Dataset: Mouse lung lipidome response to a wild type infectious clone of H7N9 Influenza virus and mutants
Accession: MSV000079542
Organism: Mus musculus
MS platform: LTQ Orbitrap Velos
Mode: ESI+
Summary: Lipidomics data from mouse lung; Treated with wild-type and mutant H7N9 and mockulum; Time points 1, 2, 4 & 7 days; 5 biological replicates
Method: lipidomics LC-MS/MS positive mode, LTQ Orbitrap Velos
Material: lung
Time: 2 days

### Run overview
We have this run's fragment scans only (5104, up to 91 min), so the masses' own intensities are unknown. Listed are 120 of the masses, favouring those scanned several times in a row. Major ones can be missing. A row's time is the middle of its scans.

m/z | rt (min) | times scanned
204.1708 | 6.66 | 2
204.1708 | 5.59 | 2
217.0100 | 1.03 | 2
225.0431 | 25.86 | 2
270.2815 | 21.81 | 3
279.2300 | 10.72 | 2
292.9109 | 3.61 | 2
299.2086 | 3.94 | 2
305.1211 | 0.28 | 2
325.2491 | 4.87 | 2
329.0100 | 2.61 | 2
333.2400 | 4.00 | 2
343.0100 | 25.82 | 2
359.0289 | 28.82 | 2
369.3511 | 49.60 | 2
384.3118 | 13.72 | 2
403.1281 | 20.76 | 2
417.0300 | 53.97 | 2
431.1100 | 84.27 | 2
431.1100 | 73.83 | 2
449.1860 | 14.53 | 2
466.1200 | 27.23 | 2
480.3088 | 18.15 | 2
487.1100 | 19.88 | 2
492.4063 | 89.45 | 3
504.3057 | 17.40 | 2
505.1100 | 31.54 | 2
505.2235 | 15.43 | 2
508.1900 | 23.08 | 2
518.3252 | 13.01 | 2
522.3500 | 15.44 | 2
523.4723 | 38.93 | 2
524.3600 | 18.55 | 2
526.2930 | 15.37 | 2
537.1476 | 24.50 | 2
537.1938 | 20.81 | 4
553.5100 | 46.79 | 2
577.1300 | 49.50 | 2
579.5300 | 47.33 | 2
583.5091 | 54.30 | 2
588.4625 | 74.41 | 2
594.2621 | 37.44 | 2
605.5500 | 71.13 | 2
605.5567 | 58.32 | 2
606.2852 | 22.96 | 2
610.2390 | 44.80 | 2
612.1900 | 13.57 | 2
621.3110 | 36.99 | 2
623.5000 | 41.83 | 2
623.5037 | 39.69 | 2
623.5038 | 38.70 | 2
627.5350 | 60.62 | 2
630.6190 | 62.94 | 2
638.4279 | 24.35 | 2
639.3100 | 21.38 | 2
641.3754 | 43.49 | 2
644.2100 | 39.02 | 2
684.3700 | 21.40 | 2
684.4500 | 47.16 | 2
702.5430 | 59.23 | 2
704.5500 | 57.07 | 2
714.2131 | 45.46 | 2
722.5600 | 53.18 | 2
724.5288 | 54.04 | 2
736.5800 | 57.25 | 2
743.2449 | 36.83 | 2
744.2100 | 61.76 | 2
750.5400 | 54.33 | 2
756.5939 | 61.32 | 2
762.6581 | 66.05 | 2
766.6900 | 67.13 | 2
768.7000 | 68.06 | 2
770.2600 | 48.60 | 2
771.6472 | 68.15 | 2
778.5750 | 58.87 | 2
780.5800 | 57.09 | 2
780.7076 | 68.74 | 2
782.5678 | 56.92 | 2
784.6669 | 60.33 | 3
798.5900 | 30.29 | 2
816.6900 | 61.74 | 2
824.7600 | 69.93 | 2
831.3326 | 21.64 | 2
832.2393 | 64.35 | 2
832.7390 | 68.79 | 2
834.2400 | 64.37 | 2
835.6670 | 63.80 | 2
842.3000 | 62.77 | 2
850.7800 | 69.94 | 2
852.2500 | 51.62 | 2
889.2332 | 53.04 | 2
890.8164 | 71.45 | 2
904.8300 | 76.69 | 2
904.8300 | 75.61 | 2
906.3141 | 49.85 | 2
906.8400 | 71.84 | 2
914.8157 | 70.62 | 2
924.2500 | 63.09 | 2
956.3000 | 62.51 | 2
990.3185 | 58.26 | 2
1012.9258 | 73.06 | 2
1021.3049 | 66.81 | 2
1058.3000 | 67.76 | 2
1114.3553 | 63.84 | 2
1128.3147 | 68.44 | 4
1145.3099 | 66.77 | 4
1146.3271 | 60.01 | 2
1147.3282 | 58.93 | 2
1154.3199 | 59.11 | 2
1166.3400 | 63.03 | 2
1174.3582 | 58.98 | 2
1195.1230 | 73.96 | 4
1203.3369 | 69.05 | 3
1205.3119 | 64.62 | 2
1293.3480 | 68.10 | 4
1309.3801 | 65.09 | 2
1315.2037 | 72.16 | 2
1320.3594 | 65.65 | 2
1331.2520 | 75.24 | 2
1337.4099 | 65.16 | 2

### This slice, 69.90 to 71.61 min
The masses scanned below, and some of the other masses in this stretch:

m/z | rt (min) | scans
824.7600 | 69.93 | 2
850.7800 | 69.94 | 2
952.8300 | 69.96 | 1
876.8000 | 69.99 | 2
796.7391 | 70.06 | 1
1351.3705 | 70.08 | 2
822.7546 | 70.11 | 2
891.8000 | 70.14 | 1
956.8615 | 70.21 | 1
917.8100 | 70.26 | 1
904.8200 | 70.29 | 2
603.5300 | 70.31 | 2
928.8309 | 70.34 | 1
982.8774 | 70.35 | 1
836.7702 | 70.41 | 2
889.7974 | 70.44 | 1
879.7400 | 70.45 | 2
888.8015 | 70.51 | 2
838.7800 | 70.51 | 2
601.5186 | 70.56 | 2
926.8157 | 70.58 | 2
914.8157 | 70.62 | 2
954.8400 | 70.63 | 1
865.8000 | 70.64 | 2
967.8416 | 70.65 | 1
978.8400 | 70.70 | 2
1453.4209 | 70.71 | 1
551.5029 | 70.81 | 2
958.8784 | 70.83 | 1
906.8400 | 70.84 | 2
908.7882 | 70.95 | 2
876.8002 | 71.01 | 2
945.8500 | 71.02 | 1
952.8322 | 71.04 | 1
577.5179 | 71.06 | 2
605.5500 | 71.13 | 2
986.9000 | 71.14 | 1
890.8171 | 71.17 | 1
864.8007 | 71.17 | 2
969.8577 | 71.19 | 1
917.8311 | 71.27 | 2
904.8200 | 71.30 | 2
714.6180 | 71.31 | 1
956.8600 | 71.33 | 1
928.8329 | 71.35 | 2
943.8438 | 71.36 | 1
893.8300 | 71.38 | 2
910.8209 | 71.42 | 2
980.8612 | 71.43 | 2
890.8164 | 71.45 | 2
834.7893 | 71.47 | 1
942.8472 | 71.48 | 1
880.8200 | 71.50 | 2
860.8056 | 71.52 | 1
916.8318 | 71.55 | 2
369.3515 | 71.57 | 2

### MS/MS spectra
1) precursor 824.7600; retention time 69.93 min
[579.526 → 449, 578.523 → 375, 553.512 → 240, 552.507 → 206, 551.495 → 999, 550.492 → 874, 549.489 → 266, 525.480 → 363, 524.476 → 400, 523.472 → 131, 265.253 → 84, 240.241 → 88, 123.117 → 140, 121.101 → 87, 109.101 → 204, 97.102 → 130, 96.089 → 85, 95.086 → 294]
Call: Tentative composition C51H100NO6+. What was isolated is the M+2 isotope of that ion.

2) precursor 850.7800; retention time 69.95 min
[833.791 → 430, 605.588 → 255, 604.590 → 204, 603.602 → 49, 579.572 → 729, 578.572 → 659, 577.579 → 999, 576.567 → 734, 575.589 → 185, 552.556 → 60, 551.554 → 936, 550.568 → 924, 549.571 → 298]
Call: Tentative composition C53H102NO6+. What was isolated is the M+2 isotope of that ion.

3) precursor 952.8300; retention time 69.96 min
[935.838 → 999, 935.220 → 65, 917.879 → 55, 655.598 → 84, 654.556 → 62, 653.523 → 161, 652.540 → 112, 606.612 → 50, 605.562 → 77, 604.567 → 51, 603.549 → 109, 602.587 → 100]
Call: Tentative composition C61H110NO6+. A better scan would help confirm this.

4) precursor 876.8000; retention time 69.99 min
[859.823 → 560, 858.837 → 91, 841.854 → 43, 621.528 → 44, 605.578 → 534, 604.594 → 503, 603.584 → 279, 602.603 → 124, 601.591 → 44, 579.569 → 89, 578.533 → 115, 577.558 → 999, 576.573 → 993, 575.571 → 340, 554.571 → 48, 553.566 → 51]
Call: Tentative composition C55H106NO6+. Estimated probability 0.85. Class: Glycerolipids. A better scan would help confirm this.
Fragment ions: 601.591 = C41H77O2+ | 577.558 = C38H73O3+ | 576.573 = C38H74NO2+

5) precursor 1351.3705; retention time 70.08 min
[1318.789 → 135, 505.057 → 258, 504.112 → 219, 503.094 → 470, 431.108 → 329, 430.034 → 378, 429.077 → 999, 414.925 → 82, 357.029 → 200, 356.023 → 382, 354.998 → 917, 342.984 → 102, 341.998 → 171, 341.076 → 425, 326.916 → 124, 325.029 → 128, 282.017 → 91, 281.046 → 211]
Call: Reads as siloxane background ion. A better scan would help confirm this. Estimated probability 0.93.

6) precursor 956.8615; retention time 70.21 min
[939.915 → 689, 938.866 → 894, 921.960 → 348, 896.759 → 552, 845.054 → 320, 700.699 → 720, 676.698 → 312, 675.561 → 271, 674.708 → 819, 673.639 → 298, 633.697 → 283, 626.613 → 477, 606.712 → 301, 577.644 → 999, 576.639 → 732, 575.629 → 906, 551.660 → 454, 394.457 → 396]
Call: Tentative composition C61H114NO6+.

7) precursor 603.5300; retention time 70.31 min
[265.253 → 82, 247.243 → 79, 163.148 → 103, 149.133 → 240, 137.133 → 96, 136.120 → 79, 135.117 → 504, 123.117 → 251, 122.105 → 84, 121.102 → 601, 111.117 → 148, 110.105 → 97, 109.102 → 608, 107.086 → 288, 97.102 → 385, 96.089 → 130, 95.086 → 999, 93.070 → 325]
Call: Small ions: 163.148 C12H19+, 149.133 C11H17+, 137.133 C10H17+, 135.117 C10H15+, 123.117 C9H15+, 121.102 C9H13+, 111.117 C8H15+, 109.102 C8H13+, 107.086 C8H11+, 97.102 C7H13+, 95.086 C7H11+, 93.070 C7H9+. Formula: undetermined. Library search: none.

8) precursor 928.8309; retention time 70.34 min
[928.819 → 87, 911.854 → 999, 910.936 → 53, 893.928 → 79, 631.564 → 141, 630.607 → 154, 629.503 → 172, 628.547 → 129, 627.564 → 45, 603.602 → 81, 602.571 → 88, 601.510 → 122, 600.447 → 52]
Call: Composition C59H110NO6+; not identified further. Much of the strong signal is not assigned to this ion.

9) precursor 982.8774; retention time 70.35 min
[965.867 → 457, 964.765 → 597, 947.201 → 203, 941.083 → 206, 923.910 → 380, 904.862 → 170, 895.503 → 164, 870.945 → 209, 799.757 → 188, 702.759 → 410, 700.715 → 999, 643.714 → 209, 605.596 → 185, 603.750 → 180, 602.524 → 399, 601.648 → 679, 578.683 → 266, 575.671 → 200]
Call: Tentative composition C63H116NO6+.

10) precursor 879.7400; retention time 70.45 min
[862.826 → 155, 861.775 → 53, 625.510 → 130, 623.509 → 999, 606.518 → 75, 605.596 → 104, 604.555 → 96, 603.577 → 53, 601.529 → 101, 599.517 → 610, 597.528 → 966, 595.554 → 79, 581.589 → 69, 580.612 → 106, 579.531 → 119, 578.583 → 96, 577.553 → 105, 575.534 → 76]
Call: Composition C55H100NaO6+; not identified further. A better scan would help confirm this.

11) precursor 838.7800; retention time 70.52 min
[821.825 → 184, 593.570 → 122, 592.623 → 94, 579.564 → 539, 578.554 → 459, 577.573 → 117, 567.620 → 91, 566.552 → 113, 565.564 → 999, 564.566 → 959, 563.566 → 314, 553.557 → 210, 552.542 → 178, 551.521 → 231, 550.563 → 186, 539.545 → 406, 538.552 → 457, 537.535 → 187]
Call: Tentative composition C52H102NO6+. What was isolated is the M+2 isotope of that ion.

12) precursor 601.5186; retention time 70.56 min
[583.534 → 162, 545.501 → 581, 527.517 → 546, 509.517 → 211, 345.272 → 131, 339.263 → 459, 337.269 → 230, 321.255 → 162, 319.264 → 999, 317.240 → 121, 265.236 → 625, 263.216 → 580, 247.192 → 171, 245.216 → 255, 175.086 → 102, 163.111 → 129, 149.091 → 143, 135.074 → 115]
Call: Tentative composition C39H69O4+.

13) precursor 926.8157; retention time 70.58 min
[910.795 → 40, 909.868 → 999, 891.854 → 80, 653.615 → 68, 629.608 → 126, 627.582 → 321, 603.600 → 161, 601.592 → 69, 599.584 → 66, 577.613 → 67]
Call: Composition C59H108NO6+; not identified further. A better scan would help confirm this. Much of the strong signal is not assigned to this ion.

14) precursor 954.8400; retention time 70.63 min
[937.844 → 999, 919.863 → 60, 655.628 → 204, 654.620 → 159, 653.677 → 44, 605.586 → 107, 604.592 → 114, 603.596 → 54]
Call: Tentative composition C61H110NO6+. What was isolated is the M+2 isotope of that ion.

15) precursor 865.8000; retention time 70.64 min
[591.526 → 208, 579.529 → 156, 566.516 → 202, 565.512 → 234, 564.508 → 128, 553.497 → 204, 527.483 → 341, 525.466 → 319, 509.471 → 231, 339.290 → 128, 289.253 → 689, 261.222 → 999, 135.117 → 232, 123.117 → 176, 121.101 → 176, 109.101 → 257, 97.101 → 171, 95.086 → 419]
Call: Small ions: 135.117 C10H15+, 123.117 C9H15+, 121.101 C9H13+, 109.101 C8H13+, 97.101 C7H13+, 95.086 C7H11+. Formula: undetermined. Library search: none.

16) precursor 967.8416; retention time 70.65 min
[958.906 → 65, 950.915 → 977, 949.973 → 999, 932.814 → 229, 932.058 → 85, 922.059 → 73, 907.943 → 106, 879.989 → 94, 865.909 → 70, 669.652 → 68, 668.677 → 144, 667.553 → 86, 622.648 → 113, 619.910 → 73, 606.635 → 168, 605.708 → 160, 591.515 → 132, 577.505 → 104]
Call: Tentative composition C61H111N2O6+. This ion alone may not settle the call.

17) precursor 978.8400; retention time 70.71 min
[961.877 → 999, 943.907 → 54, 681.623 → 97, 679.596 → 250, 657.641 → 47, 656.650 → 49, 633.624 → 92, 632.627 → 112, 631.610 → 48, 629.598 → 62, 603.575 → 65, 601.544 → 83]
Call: Tentative composition C63H110NO6+. What was isolated is the M+2 isotope of that ion.

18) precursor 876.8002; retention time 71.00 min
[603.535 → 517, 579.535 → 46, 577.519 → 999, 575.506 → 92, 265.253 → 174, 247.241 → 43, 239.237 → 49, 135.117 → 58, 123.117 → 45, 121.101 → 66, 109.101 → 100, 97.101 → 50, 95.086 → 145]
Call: Level 3: TG 52:2 | C55H102O6 | [M+NH4]+.
Fragment ions: 603.535 = C39H71O4+ | 579.535 = C37H71O4+ | 577.519 = C37H69O4+ | 575.506 = C37H67O4+ | 265.253 = C18H33O+ | 247.241 = C18H31+ | 239.237 = C16H31O+ | 135.117 = C10H15+ | 123.117 = C9H15+ | 121.101 = C9H13+ | 109.101 = C8H13+ | 97.101 = C7H13+ | 95.086 = C7H11+

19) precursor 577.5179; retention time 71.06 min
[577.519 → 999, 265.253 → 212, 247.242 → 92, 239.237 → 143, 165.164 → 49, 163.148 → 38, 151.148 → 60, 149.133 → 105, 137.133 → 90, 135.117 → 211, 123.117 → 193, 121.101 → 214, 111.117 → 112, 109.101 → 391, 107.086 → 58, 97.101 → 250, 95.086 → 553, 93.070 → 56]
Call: Composition C37H69O4+; not identified further. Estimated probability 1.00. Class: Glycerolipids.
Fragment ions: 577.519 = C37H69O4+ precursor | 265.253 = C18H33O+ | 247.242 = C18H31+ | 239.237 = C16H31O+ | 165.164 = C12H21+ | 163.148 = C12H19+ | 151.148 = C11H19+ | 149.133 = C11H17+ | 137.133 = C10H17+ | 135.117 = C10H15+ | 123.117 = C9H15+ | 121.101 = C9H13+ | 111.117 = C8H15+ | 109.101 = C8H13+ | 107.086 = C8H11+ | 97.101 = C7H13+ | 95.086 = C7H11+ | 93.070 = C7H9+

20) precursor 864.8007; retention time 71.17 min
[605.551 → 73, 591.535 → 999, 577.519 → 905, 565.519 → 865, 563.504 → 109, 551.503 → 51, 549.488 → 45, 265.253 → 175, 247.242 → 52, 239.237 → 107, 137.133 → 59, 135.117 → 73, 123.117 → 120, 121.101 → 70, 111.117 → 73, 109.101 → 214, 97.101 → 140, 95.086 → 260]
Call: Lipid: TG 51:1 (C54H102O6, [M+NH4]+). Sum composition; the individual chains are not resolved.
Fragment ions: 605.551 = C39H73O4+ | 591.535 = C38H71O4+ | 577.519 = C37H69O4+ | 565.519 = C36H69O4+ | 563.504 = C36H67O4+ | 551.503 = C35H67O4+ | 549.488 = C35H65O4+ | 265.253 = C18H33O+ | 247.242 = C18H31+ | 239.237 = C16H31O+ | 137.133 = C10H17+ | 135.117 = C10H15+ | 123.117 = C9H15+ | 121.101 = C9H13+ | 111.117 = C8H15+ | 109.101 = C8H13+ | 97.101 = C7H13+ | 95.086 = C7H11+

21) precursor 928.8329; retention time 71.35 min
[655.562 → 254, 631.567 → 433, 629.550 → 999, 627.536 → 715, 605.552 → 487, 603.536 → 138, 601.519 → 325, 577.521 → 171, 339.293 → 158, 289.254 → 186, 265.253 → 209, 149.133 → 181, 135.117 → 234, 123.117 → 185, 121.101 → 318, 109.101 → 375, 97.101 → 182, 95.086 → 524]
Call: [M+NH4]+ of TG 56:4, C59H106O6 (rule-based lipid annotation). Sum composition; the individual chains are not resolved.
Fragment ions: 631.567 = C41H75O4+ | 629.550 = C41H73O4+ | 627.536 = C41H71O4+ | 605.552 = C39H73O4+ | 603.536 = C39H71O4+ | 601.519 = C39H69O4+ | 577.521 = C37H69O4+ | 339.293 = C24H37N+• | 289.254 = C20H33O+ | 265.253 = C18H33O+ | 149.133 = C11H17+ | 135.117 = C10H15+ | 123.117 = C9H15+ | 121.101 = C9H13+ | 109.101 = C8H13+ | 97.101 = C7H13+ | 95.086 = C7H11+

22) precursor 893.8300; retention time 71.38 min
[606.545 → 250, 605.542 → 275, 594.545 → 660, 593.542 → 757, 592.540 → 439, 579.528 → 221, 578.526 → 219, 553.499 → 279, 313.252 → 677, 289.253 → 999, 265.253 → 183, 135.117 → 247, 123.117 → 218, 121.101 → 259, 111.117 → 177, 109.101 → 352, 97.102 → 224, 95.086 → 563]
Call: Tentative composition C55H109N2O6+. This ion alone may not settle the call. Estimated probability 0.64.
Fragment ions: 606.545 = C38H72NO4+ | 605.542 = C38H71NO4+• | 594.545 = C37H72NO4+ | 313.252 = C22H33O+ | 289.253 = C20H33O+ | 265.253 = C18H33O+ | 135.117 = C10H15+ | 123.117 = C9H15+ | 121.101 = C9H13+ | 111.117 = C8H15+ | 109.101 = C8H13+ | 97.102 = C7H13+ | 95.086 = C7H11+

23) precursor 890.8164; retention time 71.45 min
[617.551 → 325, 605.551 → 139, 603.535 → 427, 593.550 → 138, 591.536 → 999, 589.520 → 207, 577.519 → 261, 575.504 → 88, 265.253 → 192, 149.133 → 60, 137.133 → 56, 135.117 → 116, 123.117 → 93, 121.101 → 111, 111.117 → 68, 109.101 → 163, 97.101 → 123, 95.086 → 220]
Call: Level 3: TG 53:2 | C56H104O6 | [M+NH4]+.
Fragment ions: 617.551 = C40H73O4+ | 605.551 = C39H73O4+ | 603.535 = C39H71O4+ | 593.550 = C38H73O4+ | 591.536 = C38H71O4+ | 589.520 = C38H69O4+ | 577.519 = C37H69O4+ | 575.504 = C37H67O4+ | 265.253 = C18H33O+ | 149.133 = C11H17+ | 137.133 = C10H17+ | 135.117 = C10H15+ | 123.117 = C9H15+ | 121.101 = C9H13+ | 111.117 = C8H15+ | 109.101 = C8H13+ | 97.101 = C7H13+ | 95.086 = C7H11+

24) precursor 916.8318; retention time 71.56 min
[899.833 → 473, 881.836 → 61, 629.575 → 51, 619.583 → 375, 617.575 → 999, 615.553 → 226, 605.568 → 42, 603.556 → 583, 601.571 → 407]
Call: Composition C58H110NO6+; not identified further. Estimated probability 0.98. Class: Glycerolipids.
Fragment ions: 899.833 = C58H109NO5+• | 603.556 = C36H75O6+

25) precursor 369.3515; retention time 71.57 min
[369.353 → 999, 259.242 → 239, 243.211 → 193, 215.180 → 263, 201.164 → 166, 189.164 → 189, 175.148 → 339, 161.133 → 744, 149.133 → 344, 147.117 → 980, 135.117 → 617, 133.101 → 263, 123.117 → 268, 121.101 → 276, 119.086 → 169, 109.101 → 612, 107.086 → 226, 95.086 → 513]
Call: Composition C27H45+; not identified further. Estimated probability 1.00. Class: Steroids and steroid derivatives.
Fragment ions: 369.353 = C27H45+ precursor | 259.242 = C19H31+ | 243.211 = C18H27+ | 215.180 = C16H23+ | 201.164 = C15H21+ | 189.164 = C14H21+ | 175.148 = C13H19+ | 161.133 = C12H17+ | 149.133 = C11H17+ | 147.117 = C11H15+ | 135.117 = C10H15+ | 133.101 = C10H13+ | 123.117 = C9H15+ | 121.101 = C9H13+ | 119.086 = C9H11+ | 109.101 = C8H13+ | 107.086 = C8H11+ | 95.086 = C7H11+

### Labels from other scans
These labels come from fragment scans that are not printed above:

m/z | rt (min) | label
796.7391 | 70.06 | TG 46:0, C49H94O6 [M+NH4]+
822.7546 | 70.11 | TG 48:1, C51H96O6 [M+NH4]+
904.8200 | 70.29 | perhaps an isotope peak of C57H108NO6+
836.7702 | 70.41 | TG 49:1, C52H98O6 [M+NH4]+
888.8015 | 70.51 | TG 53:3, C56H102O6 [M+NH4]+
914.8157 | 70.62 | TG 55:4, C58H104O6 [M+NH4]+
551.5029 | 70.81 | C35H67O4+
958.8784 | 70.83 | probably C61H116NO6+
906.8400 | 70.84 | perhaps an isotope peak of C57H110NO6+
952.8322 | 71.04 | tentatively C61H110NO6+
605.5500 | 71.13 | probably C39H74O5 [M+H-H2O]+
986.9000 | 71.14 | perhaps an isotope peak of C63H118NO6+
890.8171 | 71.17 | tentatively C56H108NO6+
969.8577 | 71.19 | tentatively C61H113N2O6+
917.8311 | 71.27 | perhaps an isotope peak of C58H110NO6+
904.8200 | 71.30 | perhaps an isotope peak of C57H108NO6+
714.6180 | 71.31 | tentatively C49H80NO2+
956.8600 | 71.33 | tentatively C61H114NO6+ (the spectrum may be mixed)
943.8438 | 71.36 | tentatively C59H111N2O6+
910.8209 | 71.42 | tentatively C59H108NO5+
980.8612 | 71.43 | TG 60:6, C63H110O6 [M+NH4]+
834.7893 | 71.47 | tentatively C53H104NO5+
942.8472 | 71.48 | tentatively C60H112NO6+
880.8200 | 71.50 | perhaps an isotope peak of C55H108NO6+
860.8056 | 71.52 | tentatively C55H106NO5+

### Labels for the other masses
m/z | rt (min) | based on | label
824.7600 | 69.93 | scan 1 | perhaps an isotope peak of C51H100NO6+
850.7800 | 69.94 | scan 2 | perhaps an isotope peak of C53H102NO6+
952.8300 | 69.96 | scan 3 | tentatively C61H110NO6+
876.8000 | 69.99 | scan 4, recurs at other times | tentatively C55H106NO6+ (perhaps background, or a peak's tail)
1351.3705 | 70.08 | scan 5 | probably a siloxane background ion
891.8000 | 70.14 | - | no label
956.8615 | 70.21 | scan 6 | tentatively C61H114NO6+
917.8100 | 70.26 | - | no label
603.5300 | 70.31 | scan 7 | no label
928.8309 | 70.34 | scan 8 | probably C59H110NO6+ (the spectrum may be mixed)
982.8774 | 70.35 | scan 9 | tentatively C63H116NO6+
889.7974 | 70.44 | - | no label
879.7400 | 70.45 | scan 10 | probably C55H100NaO6+
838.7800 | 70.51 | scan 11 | perhaps an isotope peak of C52H102NO6+
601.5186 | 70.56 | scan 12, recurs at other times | tentatively C39H69O4+ (perhaps background, or a peak's tail)
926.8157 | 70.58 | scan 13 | probably C59H108NO6+ (the spectrum may be mixed)
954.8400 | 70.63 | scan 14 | perhaps an isotope peak of C61H110NO6+
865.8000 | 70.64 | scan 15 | no label
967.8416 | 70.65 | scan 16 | tentatively C61H111N2O6+
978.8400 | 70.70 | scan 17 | perhaps an isotope peak of C63H110NO6+
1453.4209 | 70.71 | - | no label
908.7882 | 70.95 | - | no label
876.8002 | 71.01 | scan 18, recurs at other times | TG 52:2, C55H102O6 [M+NH4]+ (perhaps background, or a peak's tail)
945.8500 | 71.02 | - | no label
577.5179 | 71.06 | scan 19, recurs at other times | C37H69O4+ (perhaps background, or a peak's tail)
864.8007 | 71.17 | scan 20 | TG 51:1, C54H102O6 [M+NH4]+
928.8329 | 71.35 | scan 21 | TG 56:4, C59H106O6 [M+NH4]+
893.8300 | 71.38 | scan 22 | tentatively C55H109N2O6+
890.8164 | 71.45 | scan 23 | TG 53:2, C56H104O6 [M+NH4]+
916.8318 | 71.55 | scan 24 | C58H110NO6+
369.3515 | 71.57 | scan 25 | C27H45+